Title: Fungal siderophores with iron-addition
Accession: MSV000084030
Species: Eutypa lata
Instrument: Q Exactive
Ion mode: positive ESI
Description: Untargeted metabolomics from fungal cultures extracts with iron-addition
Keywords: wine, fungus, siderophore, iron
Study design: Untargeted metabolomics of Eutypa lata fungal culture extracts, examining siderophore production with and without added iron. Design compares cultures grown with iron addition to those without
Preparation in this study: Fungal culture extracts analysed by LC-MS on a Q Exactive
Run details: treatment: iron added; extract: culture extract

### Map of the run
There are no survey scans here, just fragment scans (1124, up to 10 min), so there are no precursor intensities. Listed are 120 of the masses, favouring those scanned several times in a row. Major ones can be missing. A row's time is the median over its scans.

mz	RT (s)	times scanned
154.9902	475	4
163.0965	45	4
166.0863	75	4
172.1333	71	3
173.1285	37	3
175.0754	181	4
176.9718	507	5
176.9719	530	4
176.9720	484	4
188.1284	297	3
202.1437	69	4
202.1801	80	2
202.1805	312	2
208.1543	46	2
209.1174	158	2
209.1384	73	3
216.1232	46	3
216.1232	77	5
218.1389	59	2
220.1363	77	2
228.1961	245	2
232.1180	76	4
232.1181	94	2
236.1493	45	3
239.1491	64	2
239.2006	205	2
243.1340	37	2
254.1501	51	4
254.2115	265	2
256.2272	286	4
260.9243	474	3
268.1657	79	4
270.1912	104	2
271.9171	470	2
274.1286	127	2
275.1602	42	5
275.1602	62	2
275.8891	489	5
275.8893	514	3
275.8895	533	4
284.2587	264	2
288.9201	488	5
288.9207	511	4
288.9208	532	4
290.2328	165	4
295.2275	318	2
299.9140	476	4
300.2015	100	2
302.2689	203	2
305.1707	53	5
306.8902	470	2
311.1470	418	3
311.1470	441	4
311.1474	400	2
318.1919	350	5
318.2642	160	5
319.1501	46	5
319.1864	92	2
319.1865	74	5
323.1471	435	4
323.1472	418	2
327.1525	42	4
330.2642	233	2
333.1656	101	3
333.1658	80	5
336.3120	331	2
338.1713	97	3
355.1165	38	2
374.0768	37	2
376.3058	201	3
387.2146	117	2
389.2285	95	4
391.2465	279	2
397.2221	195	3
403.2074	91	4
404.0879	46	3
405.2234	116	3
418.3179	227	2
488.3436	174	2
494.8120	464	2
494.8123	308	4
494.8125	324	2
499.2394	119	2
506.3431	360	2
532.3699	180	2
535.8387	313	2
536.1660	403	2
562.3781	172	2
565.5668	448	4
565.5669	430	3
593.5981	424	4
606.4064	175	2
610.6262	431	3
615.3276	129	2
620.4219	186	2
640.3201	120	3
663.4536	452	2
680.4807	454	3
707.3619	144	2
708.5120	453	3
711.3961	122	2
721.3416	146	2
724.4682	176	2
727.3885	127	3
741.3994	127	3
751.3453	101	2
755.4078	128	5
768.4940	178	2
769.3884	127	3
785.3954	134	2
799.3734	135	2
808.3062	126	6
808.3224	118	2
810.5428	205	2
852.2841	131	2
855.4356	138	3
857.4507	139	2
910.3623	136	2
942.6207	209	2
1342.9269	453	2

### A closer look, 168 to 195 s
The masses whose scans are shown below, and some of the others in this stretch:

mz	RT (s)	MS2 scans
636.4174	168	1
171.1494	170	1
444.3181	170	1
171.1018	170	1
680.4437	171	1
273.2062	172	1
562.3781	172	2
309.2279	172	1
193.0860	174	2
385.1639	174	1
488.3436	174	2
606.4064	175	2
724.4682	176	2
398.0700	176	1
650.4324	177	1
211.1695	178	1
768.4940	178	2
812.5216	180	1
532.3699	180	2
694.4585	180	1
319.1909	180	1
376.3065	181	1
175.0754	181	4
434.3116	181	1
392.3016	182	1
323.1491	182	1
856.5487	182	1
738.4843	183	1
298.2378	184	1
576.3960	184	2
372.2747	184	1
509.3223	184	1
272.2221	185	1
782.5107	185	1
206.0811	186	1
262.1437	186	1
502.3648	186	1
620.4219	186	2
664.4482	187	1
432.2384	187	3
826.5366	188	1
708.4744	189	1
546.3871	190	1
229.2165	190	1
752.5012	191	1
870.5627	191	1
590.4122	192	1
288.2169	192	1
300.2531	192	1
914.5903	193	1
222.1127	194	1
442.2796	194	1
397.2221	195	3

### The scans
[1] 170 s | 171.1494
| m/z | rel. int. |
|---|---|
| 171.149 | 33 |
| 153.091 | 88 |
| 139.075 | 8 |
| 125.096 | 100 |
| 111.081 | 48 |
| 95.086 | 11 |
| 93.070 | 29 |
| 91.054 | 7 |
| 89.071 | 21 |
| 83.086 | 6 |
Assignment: Likely formula C9H18N2O ([M+H]+, ion C9H19N2O+). Estimated probability 0.93.
Fragment ions:
  83.086: C6H11+ (loss of C3H8N2O)
  89.071: C3H9N2O+ (loss of C6H10)
  91.054: C7H7+
  93.070: C7H9+
  95.086: C7H11+ (loss of C2H8N2O)
  111.081: C7H11O+ (loss of C2H8N2)
  125.096: C8H13O+ (loss of CH6N2)
  171.149: precursor
Chance of each structure for C9H18N2O [M+H]+:
  2-amino-N-cyclohexylpropanamide, CC(N)C(=O)NC1CCCCC1 0.05
  2-(methylamino)-N-(1-methylcyclopentyl)acetamide, CNCC(=O)NC1(C)CCCC1 0.04
  1-Cyclohexyl-3-ethylurea, CCNC(=O)NC1CCCCC1 0.03
  other 0.88

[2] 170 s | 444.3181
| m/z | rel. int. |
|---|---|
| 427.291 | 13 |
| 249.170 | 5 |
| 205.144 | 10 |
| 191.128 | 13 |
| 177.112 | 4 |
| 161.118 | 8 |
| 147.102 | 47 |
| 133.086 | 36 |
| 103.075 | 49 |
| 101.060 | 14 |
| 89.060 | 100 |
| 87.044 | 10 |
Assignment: Likely formula C20H42O9 ([M+NH4]+, ion C20H46NO9+). Estimated probability 0.93. Likely class: Organooxygen compounds.
Fragment ions:
  87.044: C4H7O2+
  89.060: C4H9O2+
  101.060: C5H9O2+
  103.075: C5H11O2+
  133.086: C6H13O3+
  147.102: C7H15O3+
  161.118: C8H17O3+
  177.112: C8H17O4+
  191.128: C9H19O4+
  205.144: C10H21O4+
  427.291: C20H43O9+ (loss of NH3)

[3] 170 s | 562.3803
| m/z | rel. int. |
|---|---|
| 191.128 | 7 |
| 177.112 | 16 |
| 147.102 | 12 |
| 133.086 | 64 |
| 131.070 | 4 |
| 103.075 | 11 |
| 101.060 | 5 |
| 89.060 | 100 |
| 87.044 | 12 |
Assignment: Likely formula C25H52O12 ([M+NH4]+, ion C25H56NO12+). Estimated probability 0.98. Likely class: Organooxygen compounds.
Fragment ions:
  87.044: C4H7O2+
  89.060: C4H9O2+
  101.060: C5H9O2+
  103.075: C5H11O2+
  131.070: C6H11O3+
  133.086: C6H13O3+
  147.102: C7H15O3+
  177.112: C8H17O4+
  191.128: C9H19O4+
Chance of each structure for C25H52O12 [M+NH4]+:
  CC(C)OCCOCCOCCOCCOCCOCCOCCOCCOCCOCCOCCO 0.06
  CCOCCOCCOCCOCCOCCOCCOCCOCCOCCOCCOCCOC 0.05
  CC(COCCOCCOCCOCCOCCO)OCC(C)OCC(C)OCCOCCOCCO (in silico) 0.04
  other 0.85

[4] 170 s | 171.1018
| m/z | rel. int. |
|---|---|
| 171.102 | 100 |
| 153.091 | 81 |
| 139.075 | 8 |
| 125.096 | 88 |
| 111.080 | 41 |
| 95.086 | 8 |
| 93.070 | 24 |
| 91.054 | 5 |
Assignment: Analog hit: Terrein | CCCC1CC(=O)C(=O)C1=O | [M+H]+ | delta +16.0313 | +CH4. 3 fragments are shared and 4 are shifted. That gives C9H14O3 ([M+H]+). The link is tentative.
Fragment ions:
  91.054: C7H7+
  93.070: C7H9+ (loss of C2H6O3)
  95.086: C7H11+ (loss of C2H4O3)
  111.080: C7H11O+ (loss of C2H4O2)
  125.096: C8H13O+ (loss of CH2O2)
  153.091: C9H13O2+ (loss of H2O)
  171.102: precursor

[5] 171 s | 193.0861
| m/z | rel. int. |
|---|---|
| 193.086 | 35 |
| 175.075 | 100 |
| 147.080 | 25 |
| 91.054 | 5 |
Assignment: The ion is C11H13O3+. Estimated probability 1.00.
Fragment ions:
  91.054: C7H7+ (loss of C4H6O3)
  147.080: C10H11O+ (loss of CH2O2)
  175.075: C11H11O2+ (loss of H2O)
  193.086: precursor

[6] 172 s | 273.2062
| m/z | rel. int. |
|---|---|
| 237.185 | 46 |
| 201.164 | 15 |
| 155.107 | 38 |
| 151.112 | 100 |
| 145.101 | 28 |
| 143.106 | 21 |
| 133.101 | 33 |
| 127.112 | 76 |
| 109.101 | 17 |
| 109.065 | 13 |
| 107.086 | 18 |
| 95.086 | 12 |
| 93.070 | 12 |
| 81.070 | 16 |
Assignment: Likely formula C15H28O4 ([M+H]+, ion C15H29O4+). Estimated probability 0.82.
Fragment ions:
  81.070: C6H9+ (loss of C9H20O4)
  93.070: C7H9+
  95.086: C7H11+ (loss of C8H18O4)
  107.086: C8H11+
  109.065: C7H9O+
  109.101: C8H13+ (loss of C7H16O4)
  127.112: C8H15O+ (loss of C7H14O3)
  133.101: C10H13+
  143.106: C8H15O2+ (loss of C7H14O2)
  145.101: C11H13+
  155.107: C9H15O2+ (loss of C6H14O2)
  201.164: C15H21+
  237.185: C15H25O2+ (loss of 2 H2O)

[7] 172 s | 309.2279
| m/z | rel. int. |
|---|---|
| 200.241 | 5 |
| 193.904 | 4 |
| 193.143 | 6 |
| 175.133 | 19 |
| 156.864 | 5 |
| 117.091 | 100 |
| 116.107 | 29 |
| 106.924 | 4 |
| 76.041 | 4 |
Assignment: Likely formula C15H32O6 ([M+H]+, ion C15H33O6+). Estimated probability 0.94. Likely class: Organooxygen compounds.
Fragment ions:
  117.091: C6H13O2+ (loss of C9H20O4)
  175.133: C9H19O3+ (loss of C6H14O3)
  193.143: C9H21O4+ (loss of C6H12O2)
Chance of each structure for C15H32O6 [M+H]+:
  PPG (5), CC(O)COC(C)COC(C)COC(C)COC(C)CO 0.19
  OCCCOCCCOCCCOCCCOCCCO 0.10
  CC(O)COCC(C)OC(C)COCC(C)OC(C)CO 0.08
  CC(O)COC(C)COCC(C)OCC(C)OCC(C)O 0.05
  CC(O)COCC(C)OCC(C)OCC(C)OCC(C)O (in silico) 0.03
  other 0.55

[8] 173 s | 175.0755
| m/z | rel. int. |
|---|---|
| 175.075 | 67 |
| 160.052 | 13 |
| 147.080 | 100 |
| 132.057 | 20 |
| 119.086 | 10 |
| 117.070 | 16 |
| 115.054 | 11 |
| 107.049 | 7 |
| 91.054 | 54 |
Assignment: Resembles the [M+H]+ spectrum of 4-Phenyl-3-buten-2-one (CC(=O)C=Cc1ccccc1, m/z 147.0804); the precursor differs by +CO. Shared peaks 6, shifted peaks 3. Formula C11H10O2, [M+H]+. The formula is firmer than the structure.
Fragment ions:
  91.054: C7H7+ (loss of C4H4O2)
  107.049: C7H7O+ (loss of C4H4O)
  115.054: C9H7+ (loss of C2H4O2)
  117.070: C9H9+ (loss of C2H2O2)
  119.086: C9H11+ (loss of C2O2)
  132.057: C9H8O+•
  147.080: C10H11O+ (loss of CO)
  160.052: C10H8O2+•
  175.075: precursor

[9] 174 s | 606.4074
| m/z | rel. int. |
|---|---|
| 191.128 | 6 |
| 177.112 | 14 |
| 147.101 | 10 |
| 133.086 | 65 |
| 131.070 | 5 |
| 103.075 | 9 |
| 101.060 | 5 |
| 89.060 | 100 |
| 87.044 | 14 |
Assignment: Likely formula C27H56O13 ([M+NH4]+, ion C27H60NO13+). Estimated probability 0.99. Likely class: Organooxygen compounds.
Fragment ions:
  87.044: C4H7O2+
  89.060: C4H9O2+
  101.060: C5H9O2+
  103.075: C5H11O2+
  131.070: C6H11O3+
  133.086: C6H13O3+
  147.101: C7H15O3+
  177.112: C8H17O4+
  191.128: C9H19O4+

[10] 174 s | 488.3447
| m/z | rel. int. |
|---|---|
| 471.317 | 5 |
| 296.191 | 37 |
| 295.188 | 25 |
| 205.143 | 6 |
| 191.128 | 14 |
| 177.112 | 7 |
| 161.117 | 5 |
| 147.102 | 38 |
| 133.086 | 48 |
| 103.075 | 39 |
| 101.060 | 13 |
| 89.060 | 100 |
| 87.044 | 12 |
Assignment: Likely formula C22H46O10 ([M+NH4]+, ion C22H50NO10+). Estimated probability 0.94. Likely class: Organooxygen compounds.
Fragment ions:
  87.044: C4H7O2+
  89.060: C4H9O2+
  101.060: C5H9O2+
  103.075: C5H11O2+
  133.086: C6H13O3+
  147.102: C7H15O3+
  161.117: C8H17O3+
  177.112: C8H17O4+
  191.128: C9H19O4+
  205.143: C10H21O4+
  471.317: C22H47O10+ (loss of NH3)
Chance of each structure for C22H46O10 [M+NH4]+:
  CCCOCCOCCOCCOCCOCCOCCOCCOCCOCCOC 0.28
  COCCOCCOCCOCCOCCOCCOCCOCCOCCOC(C)C 0.11
  other 0.61

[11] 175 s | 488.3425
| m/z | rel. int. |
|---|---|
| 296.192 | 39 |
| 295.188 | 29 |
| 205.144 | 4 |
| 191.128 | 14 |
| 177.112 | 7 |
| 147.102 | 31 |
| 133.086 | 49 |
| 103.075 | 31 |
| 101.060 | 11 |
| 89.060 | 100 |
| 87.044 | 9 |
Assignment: Likely formula C22H46O10 ([M+NH4]+, ion C22H50NO10+). Estimated probability 0.94. Likely class: Organooxygen compounds.
Fragment ions:
  87.044: C4H7O2+
  89.060: C4H9O2+
  101.060: C5H9O2+
  103.075: C5H11O2+
  133.086: C6H13O3+
  147.102: C7H15O3+
  177.112: C8H17O4+
  191.128: C9H19O4+
  205.144: C10H21O4+
Chance of each structure for C22H46O10 [M+NH4]+:
  CCCOCCOCCOCCOCCOCCOCCOCCOCCOCCOC 0.28
  COCCOCCOCCOCCOCCOCCOCCOCCOCCOC(C)C 0.11
  other 0.61

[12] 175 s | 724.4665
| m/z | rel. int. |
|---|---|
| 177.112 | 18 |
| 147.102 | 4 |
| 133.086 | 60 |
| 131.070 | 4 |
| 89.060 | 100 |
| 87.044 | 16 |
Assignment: Best ion formula, uncertain: C32H70NO16+. Estimated probability 0.59.
Fragment ions:
  87.044: C4H7O2+
  89.060: C4H9O2+
  131.070: C6H11O3+
  133.086: C6H13O3+
  147.102: C7H15O3+
  177.112: C8H17O4+
Chance of each structure for C32H66O16 [M+NH4]+:
  OCCOCCOCCOCCOCCOCCOCCOCCCCOCCOCCOCCOCCOCCOCCOCCO (in silico) 0.11
  CCOCCOCCOCCOCCOCCOCCOCCOCCOCCOCCOCCOCCOCCOCCOCCO 0.04
  other 0.85

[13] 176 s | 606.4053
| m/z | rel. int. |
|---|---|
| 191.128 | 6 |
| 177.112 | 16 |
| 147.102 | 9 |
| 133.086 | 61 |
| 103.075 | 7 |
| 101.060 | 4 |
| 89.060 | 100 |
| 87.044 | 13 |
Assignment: Likely formula C27H56O13 ([M+NH4]+, ion C27H60NO13+). Estimated probability 0.99. Likely class: Organooxygen compounds.
Fragment ions:
  87.044: C4H7O2+
  89.060: C4H9O2+
  101.060: C5H9O2+
  103.075: C5H11O2+
  133.086: C6H13O3+
  147.102: C7H15O3+
  177.112: C8H17O4+
  191.128: C9H19O4+

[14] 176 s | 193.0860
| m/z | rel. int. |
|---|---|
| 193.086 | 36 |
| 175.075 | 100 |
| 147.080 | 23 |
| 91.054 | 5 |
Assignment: The ion is C11H13O3+. Estimated probability 1.00.
Fragment ions:
  91.054: C7H7+ (loss of C4H6O3)
  147.080: C10H11O+ (loss of CH2O2)
  175.075: C11H11O2+ (loss of H2O)
  193.086: precursor

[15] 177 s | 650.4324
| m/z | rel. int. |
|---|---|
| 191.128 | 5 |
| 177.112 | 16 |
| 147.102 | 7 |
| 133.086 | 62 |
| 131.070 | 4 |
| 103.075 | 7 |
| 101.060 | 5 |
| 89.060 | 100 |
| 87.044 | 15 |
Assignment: Likely formula C29H60O14 ([M+NH4]+, ion C29H64NO14+). Estimated probability 0.92. Likely class: Organooxygen compounds.
Fragment ions:
  87.044: C4H7O2+
  89.060: C4H9O2+
  101.060: C5H9O2+
  103.075: C5H11O2+
  131.070: C6H11O3+
  133.086: C6H13O3+
  147.102: C7H15O3+
  177.112: C8H17O4+
  191.128: C9H19O4+

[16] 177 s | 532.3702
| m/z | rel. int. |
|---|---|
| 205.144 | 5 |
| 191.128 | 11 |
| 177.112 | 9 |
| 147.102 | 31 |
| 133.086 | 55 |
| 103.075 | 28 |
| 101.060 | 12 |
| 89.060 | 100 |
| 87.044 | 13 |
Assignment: Likely formula C24H50O11 ([M+NH4]+, ion C24H54NO11+). Estimated probability 0.97. Likely class: Organooxygen compounds.
Fragment ions:
  87.044: C4H7O2+
  89.060: C4H9O2+
  101.060: C5H9O2+
  103.075: C5H11O2+
  133.086: C6H13O3+
  147.102: C7H15O3+
  177.112: C8H17O4+
  191.128: C9H19O4+
  205.144: C10H21O4+
Chance of each structure for C24H50O11 [M+NH4]+:
  COCCOCCOCCOCCOCCOCCOCCOCCOCCOCCOC(C)C 0.11
  other 0.89

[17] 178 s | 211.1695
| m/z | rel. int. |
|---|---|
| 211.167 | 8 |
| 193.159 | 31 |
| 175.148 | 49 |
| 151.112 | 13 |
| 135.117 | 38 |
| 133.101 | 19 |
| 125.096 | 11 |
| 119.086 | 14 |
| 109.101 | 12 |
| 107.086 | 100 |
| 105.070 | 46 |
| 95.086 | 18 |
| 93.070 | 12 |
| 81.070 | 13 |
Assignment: Likely formula C13H22O2 ([M+H]+, ion C13H23O2+). Estimated probability 0.90.
Fragment ions:
  81.070: C6H9+ (loss of C7H14O2)
  93.070: C7H9+ (loss of C6H14O2)
  95.086: C7H11+ (loss of C6H12O2)
  105.070: C8H9+
  107.086: C8H11+ (loss of C5H12O2)
  109.101: C8H13+ (loss of C5H10O2)
  125.096: C8H13O+ (loss of C5H10O)
  133.101: C10H13+
  135.117: C10H15+ (loss of C3H8O2)
  151.112: C10H15O+ (loss of C3H8O)
  175.148: C13H19+ (loss of 2 H2O)
  193.159: C13H21O+ (loss of H2O)
  211.167: precursor

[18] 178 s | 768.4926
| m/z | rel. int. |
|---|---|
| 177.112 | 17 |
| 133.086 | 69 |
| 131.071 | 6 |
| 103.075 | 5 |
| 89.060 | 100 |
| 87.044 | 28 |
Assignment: Likely formula C34H70O17 ([M+NH4]+, ion C34H74NO17+). Estimated probability 0.82. Likely class: Organooxygen compounds.
Fragment ions:
  87.044: C4H7O2+
  89.060: C4H9O2+
  103.075: C5H11O2+
  131.071: C6H11O3+
  133.086: C6H13O3+
  177.112: C8H17O4+
Chance of each structure for C34H70O17 [M+NH4]+:
  CCOCCOCCOCCOCCOCCOCCOCCOCCOCCOCCOCCOCCOCCOCCOCCOCCO (in silico) 0.14
  other 0.86

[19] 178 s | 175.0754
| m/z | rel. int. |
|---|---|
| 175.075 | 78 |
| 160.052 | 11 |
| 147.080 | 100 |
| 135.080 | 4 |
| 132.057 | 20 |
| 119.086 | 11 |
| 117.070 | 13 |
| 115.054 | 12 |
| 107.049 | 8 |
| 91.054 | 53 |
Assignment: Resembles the [M+H]+ spectrum of 4-Phenyl-3-buten-2-one (CC(=O)C=Cc1ccccc1, m/z 147.0804); the precursor differs by +CO. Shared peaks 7, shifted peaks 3. Formula C11H10O2, [M+H]+. Treat the relationship as a lead only.
Fragment ions:
  91.054: C7H7+ (loss of C4H4O2)
  107.049: C7H7O+ (loss of C4H4O)
  115.054: C9H7+ (loss of C2H4O2)
  117.070: C9H9+ (loss of C2H2O2)
  119.086: C9H11+ (loss of C2O2)
  132.057: C9H8O+•
  147.080: C10H11O+ (loss of CO)
  160.052: C10H8O2+•
  175.075: precursor

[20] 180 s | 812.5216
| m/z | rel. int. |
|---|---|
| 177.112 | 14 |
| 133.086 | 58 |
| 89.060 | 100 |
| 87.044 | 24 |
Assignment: Likely formula C36H74O18 ([M+NH4]+, ion C36H78NO18+). Estimated probability 0.89.
Fragment ions:
  87.044: C4H7O2+
  89.060: C4H9O2+
  133.086: C6H13O3+
  177.112: C8H17O4+

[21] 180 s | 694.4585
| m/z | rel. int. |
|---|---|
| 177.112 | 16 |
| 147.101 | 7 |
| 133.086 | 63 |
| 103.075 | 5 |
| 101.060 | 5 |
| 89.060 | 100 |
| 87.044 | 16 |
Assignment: Likely formula C31H64O15 ([M+NH4]+, ion C31H68NO15+). Estimated probability 0.85. Likely class: Organooxygen compounds.
Fragment ions:
  87.044: C4H7O2+
  89.060: C4H9O2+
  101.060: C5H9O2+
  103.075: C5H11O2+
  133.086: C6H13O3+
  147.101: C7H15O3+
  177.112: C8H17O4+

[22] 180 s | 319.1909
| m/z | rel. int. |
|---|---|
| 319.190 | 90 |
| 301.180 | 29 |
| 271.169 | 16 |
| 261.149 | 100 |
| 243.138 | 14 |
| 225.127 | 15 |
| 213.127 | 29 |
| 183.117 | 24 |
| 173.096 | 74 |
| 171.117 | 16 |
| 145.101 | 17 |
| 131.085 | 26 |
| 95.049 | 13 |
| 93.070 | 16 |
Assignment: The ion is C19H27O4+. Estimated probability 0.99.
Fragment ions:
  93.070: C7H9+
  95.049: C6H7O+
  131.085: C10H11+ (loss of C9H16O4)
  145.101: C11H13+ (loss of C8H14O4)
  171.117: C13H15+ (loss of C6H12O4)
  173.096: C12H13O+ (loss of C7H14O3)
  183.117: C14H15+ (loss of C5H12O4)
  213.127: C15H17O+ (loss of C4H10O3)
  225.127: C16H17O+
  243.138: C16H19O2+ (loss of C3H8O2)
  261.149: C16H21O3+ (loss of C3H6O)
  271.169: C18H23O2+ (loss of CH4O2)
  301.180: C19H25O3+ (loss of H2O)
  319.190: precursor

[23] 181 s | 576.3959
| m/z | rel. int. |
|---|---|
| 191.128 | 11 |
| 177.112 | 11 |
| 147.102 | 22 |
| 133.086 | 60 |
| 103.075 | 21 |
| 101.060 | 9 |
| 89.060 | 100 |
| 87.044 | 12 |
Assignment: Likely formula C26H54O12 ([M+NH4]+, ion C26H58NO12+). Estimated probability 0.96.
Fragment ions:
  87.044: C4H7O2+
  89.060: C4H9O2+
  101.060: C5H9O2+
  103.075: C5H11O2+
  133.086: C6H13O3+
  147.102: C7H15O3+
  177.112: C8H17O4+
  191.128: C9H19O4+
Chance of each structure for C26H54O12 [M+NH4]+:
  COCCOCCOCCOCCOCCOCCOCCOCCOCCOCCOCCOC(C)C 0.16
  CCCCOCCOCCOCCOCCOCCOCCOCCOCCOCCOCCOCCO 0.08
  other 0.76

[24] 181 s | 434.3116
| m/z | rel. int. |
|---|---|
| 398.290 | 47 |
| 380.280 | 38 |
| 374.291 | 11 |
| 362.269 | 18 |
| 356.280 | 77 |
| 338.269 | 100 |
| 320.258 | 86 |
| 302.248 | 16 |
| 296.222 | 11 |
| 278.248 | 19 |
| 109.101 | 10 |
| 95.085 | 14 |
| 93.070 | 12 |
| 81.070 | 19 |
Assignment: Likely formula C22H43NO7 ([M+H]+, ion C22H44NO7+). Estimated probability 0.99.
Fragment ions:
  81.070: C6H9+
  93.070: C7H9+
  95.085: C7H11+
  109.101: C8H13+
  302.248: C20H32NO+
  320.258: C20H34NO2+
  338.269: C20H36NO3+
  356.280: C20H38NO4+ (loss of C2H6O3)
  362.269: C22H36NO3+
  374.291: C20H40NO5+ (loss of C2H4O2)
  380.280: C22H38NO4+ (loss of 3 H2O)
  398.290: C22H40NO5+ (loss of 2 H2O)

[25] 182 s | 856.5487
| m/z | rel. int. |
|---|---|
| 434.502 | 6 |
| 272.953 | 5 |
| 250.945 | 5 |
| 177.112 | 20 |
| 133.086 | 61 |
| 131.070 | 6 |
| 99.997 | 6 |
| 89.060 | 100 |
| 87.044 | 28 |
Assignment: Best ion formula, uncertain: C38H82NO19+. Estimated probability 0.66.
Fragment ions:
  87.044: C4H7O2+
  89.060: C4H9O2+
  131.070: C6H11O3+
  133.086: C6H13O3+
  177.112: C8H17O4+
Chance of each structure for C38H78O19 [M+NH4]+:
  CCC(CO)(COCCOCCOCCOCCOCCOCCOCCOCCO)COCCOCCOCCOCCOCCOCCOCCOCCO (in silico) 0.08
  OCCOCCOCCOCCOCCOCCOCCOCCOCCCCOCCOCCOCCOCCOCCOCCOCCOCCOCCO 0.04
  other 0.88

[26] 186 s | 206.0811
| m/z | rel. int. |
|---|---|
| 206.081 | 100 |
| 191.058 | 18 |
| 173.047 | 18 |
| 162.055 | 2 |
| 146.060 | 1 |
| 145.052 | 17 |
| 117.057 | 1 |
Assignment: Likely formula C11H11NO3 ([M+H]+, ion C11H12NO3+). Estimated probability 0.98.
Fragment ions:
  145.052: C9H7NO+•
  146.060: C9H8NO+ (loss of C2H4O2)
  162.055: C9H8NO2+ (loss of C2H4O)
  173.047: C10H7NO2+•
  191.058: C10H9NO3+•
  206.081: precursor
Chance of each structure for C11H11NO3 [M+H]+:
  Swietenidin B, COc1c(OC)c2ccccc2[nH]c1=O 0.07
  7,8-dimethoxy-2H-isoquinolin-1-one, COc1ccc2cc[nH]c(=O)c2c1OC 0.03
  other 0.90

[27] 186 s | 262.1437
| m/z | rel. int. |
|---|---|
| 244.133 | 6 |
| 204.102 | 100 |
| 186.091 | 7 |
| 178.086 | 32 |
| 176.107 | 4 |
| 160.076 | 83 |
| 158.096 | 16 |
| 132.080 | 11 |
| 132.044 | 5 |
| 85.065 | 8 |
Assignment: The ion is C15H20NO3+. Estimated probability 0.98.
Fragment ions:
  85.065: C5H9O+ (loss of C10H11NO2)
  132.044: C8H6NO+ (loss of C7H14O2)
  132.080: C9H10N+ (loss of C6H10O3)
  158.096: C11H12N+ (loss of C4H8O3)
  160.076: C10H10NO+ (loss of C5H10O2)
  176.107: C11H14NO+ (loss of C4H6O2)
  178.086: C10H12NO2+ (loss of C5H8O)
  186.091: C12H12NO+ (loss of C3H8O2)
  204.102: C12H14NO2+ (loss of C3H6O)
  244.133: C15H18NO2+ (loss of H2O)

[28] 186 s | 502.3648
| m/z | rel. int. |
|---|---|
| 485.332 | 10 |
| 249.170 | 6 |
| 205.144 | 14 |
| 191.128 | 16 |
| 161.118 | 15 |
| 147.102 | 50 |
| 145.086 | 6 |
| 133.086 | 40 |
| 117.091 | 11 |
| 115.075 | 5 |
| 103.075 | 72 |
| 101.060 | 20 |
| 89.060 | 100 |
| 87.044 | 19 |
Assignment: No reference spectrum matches. Formula: undetermined. Small ions: 161.118 C8H17O3+, 147.102 C7H15O3+, 145.086 C7H13O3+, 133.086 C6H13O3+, 117.091 C6H13O2+, 103.075 C5H11O2+, 101.060 C5H9O2+, 89.060 C4H9O2+, 87.044 C4H7O2+.

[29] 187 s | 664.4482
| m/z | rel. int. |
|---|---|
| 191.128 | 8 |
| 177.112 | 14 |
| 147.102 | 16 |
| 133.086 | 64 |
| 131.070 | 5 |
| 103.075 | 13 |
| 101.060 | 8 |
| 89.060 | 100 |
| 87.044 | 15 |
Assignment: Likely formula C30H62O14 ([M+NH4]+, ion C30H66NO14+). Estimated probability 0.97. Likely class: Organooxygen compounds.
Fragment ions:
  87.044: C4H7O2+
  89.060: C4H9O2+
  101.060: C5H9O2+
  103.075: C5H11O2+
  131.070: C6H11O3+
  133.086: C6H13O3+
  147.102: C7H15O3+
  177.112: C8H17O4+
  191.128: C9H19O4+

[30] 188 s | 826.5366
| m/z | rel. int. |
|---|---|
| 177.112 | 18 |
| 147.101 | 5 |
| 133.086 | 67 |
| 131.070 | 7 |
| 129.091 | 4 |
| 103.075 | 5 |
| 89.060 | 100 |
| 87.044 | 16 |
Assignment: Likely formula C37H76O18 ([M+NH4]+, ion C37H80NO18+). Estimated probability 0.76. Likely class: Organooxygen compounds.
Fragment ions:
  87.044: C4H7O2+
  89.060: C4H9O2+
  103.075: C5H11O2+
  129.091: C7H13O2+
  131.070: C6H11O3+
  133.086: C6H13O3+
  147.101: C7H15O3+
  177.112: C8H17O4+

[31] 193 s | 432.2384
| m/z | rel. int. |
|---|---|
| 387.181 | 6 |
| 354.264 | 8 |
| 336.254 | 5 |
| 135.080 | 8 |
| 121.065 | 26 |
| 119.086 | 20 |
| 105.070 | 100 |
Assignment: Best ion formula, uncertain: C24H34NO6+. Estimated probability 0.85.
Fragment ions:
  105.070: C8H9+
  119.086: C9H11+
  121.065: C8H9O+
  135.080: C9H11O+
  387.181: C22H27O6+ (loss of C2H7N)

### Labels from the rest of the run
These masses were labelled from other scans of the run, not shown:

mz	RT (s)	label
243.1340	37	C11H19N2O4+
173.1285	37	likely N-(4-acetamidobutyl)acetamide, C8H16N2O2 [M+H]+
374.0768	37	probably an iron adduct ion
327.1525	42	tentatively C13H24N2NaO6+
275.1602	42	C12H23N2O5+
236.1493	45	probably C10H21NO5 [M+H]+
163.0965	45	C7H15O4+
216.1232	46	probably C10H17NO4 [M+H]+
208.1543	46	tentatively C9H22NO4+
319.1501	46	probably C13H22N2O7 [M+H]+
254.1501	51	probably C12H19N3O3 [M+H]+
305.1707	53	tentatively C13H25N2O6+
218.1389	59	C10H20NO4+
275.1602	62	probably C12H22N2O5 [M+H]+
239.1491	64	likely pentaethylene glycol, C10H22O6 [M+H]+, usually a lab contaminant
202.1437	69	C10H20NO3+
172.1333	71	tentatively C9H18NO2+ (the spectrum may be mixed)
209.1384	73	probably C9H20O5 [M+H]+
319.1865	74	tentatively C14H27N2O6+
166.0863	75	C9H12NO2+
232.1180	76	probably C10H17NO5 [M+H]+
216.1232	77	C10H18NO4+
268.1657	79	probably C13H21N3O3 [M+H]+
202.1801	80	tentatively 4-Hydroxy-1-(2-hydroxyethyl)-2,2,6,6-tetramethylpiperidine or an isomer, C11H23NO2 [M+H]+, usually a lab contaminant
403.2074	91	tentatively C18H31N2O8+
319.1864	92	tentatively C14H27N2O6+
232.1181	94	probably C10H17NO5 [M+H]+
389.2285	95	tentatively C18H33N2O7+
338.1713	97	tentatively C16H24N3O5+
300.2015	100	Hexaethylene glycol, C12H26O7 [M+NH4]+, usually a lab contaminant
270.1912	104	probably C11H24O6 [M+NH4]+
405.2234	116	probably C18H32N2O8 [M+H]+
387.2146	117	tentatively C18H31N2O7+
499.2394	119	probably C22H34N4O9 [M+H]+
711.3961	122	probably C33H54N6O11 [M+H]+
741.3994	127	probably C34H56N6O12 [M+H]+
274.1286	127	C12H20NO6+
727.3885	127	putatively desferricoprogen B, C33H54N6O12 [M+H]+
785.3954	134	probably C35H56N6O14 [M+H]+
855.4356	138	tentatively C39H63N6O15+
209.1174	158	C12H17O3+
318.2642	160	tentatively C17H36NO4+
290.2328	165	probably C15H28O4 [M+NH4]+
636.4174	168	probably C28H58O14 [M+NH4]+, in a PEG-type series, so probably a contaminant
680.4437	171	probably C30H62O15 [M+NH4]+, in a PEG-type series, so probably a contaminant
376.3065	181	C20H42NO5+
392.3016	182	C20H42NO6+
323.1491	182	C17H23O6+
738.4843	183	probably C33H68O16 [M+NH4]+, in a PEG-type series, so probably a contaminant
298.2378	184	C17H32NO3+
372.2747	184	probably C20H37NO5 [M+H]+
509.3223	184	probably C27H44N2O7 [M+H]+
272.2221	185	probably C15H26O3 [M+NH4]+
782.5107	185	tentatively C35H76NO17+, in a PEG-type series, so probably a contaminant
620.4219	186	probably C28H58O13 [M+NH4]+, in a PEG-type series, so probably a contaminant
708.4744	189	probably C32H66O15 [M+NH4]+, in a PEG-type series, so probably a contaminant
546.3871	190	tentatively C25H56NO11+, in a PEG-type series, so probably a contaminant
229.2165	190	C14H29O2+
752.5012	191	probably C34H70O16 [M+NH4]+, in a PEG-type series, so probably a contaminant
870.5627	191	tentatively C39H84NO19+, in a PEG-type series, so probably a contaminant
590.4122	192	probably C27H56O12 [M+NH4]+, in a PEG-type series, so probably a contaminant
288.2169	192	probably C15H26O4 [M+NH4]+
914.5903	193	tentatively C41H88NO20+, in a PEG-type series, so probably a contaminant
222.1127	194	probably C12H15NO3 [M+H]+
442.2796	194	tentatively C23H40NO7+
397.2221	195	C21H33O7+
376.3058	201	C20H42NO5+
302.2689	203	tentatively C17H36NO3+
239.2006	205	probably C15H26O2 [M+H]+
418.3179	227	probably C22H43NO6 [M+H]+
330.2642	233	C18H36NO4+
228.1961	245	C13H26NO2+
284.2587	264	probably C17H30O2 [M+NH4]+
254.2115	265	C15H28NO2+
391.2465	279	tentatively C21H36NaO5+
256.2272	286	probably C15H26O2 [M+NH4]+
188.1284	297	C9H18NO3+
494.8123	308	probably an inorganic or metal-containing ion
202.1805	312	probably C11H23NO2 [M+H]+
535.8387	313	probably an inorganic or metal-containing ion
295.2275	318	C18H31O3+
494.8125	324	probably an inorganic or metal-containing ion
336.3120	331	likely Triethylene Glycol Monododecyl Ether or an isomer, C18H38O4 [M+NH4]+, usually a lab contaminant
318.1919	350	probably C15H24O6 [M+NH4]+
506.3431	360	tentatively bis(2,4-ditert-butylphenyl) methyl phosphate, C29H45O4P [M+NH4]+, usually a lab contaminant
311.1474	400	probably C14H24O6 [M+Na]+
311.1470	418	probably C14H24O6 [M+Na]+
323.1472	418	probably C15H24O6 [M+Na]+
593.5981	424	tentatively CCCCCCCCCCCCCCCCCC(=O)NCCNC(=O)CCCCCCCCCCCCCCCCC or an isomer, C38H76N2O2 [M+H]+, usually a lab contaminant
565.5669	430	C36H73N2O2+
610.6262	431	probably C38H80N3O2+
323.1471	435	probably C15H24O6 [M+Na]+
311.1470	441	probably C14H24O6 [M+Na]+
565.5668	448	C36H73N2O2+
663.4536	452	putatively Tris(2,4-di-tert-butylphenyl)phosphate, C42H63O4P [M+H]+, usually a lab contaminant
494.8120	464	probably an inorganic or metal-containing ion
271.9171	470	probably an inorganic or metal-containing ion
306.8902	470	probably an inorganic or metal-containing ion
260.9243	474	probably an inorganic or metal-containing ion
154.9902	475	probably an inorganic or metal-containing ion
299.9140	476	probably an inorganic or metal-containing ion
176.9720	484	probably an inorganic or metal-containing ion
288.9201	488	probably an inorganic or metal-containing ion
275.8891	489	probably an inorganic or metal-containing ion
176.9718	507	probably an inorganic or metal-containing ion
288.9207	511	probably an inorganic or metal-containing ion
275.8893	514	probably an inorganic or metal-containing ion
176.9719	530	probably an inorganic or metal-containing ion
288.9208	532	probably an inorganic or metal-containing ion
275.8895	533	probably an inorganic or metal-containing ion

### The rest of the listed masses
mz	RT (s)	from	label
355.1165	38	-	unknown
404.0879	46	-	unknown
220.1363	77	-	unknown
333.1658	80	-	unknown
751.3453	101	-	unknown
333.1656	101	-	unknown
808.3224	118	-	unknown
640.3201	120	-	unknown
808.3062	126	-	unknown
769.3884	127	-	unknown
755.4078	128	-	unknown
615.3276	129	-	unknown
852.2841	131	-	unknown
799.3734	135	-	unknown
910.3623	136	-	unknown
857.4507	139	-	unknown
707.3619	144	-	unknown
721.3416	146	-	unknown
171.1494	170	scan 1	probably C9H18N2O [M+H]+
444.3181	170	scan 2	probably C20H42O9 [M+NH4]+, in a PEG-type series, so probably a contaminant
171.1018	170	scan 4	probably C9H14O3 [M+H]+
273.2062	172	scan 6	probably C15H28O4 [M+H]+
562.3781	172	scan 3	probably C25H52O12 [M+NH4]+, in a PEG-type series, so probably a contaminant
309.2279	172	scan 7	probably C15H32O6 [M+H]+
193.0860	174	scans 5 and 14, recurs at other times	C11H13O3+ (perhaps background, or a peak's tail)
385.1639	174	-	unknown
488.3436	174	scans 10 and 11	probably C22H46O10 [M+NH4]+, in a PEG-type series, so probably a contaminant
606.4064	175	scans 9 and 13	probably C27H56O13 [M+NH4]+, in a PEG-type series, so probably a contaminant
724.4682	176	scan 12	tentatively C32H70NO16+, in a PEG-type series, so probably a contaminant
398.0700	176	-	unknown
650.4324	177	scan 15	probably C29H60O14 [M+NH4]+, in a PEG-type series, so probably a contaminant
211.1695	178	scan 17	probably C13H22O2 [M+H]+
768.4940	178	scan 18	probably C34H70O17 [M+NH4]+, in a PEG-type series, so probably a contaminant
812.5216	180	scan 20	probably C36H74O18 [M+NH4]+, in a PEG-type series, so probably a contaminant
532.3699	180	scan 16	probably C24H50O11 [M+NH4]+, in a PEG-type series, so probably a contaminant
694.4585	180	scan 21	probably C31H64O15 [M+NH4]+, in a PEG-type series, so probably a contaminant
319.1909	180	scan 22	C19H27O4+
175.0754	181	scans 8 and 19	probably C11H10O2 [M+H]+
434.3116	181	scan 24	probably C22H43NO7 [M+H]+
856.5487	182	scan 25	tentatively C38H82NO19+, in a PEG-type series, so probably a contaminant
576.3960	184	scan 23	probably C26H54O12 [M+NH4]+, in a PEG-type series, so probably a contaminant
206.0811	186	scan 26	probably C11H11NO3 [M+H]+
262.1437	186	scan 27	C15H20NO3+
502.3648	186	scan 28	unknown
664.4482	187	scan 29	probably C30H62O14 [M+NH4]+, in a PEG-type series, so probably a contaminant
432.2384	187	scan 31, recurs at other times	tentatively C24H34NO6+ (perhaps background, or a peak's tail)
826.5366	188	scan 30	probably C37H76O18 [M+NH4]+, in a PEG-type series, so probably a contaminant
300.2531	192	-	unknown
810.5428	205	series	likely an ethoxylated polymer, one of a series 44.026 Da apart in neutral mass
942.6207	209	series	likely an ethoxylated polymer, one of a series 44.026 Da apart in neutral mass
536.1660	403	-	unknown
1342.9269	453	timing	probably [2M+NH4]+ of the molecule that gives 663.4536 (putatively Tris(2,4-di-tert-butylphenyl)phosphate), usually a lab contaminant
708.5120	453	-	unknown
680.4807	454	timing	probably [M+NH4]+ of the molecule that gives 663.4536 (putatively Tris(2,4-di-tert-butylphenyl)phosphate), usually a lab contaminant

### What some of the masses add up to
- At 452 s, 3 masses probably come from one molecule, putatively Tris(2,4-di-tert-butylphenyl)phosphate (C42H63O4P), usually a lab contaminant: 663.4536 [M+H]+, 680.4807 [M+NH4]+ and 1342.9269 [2M+NH4]+.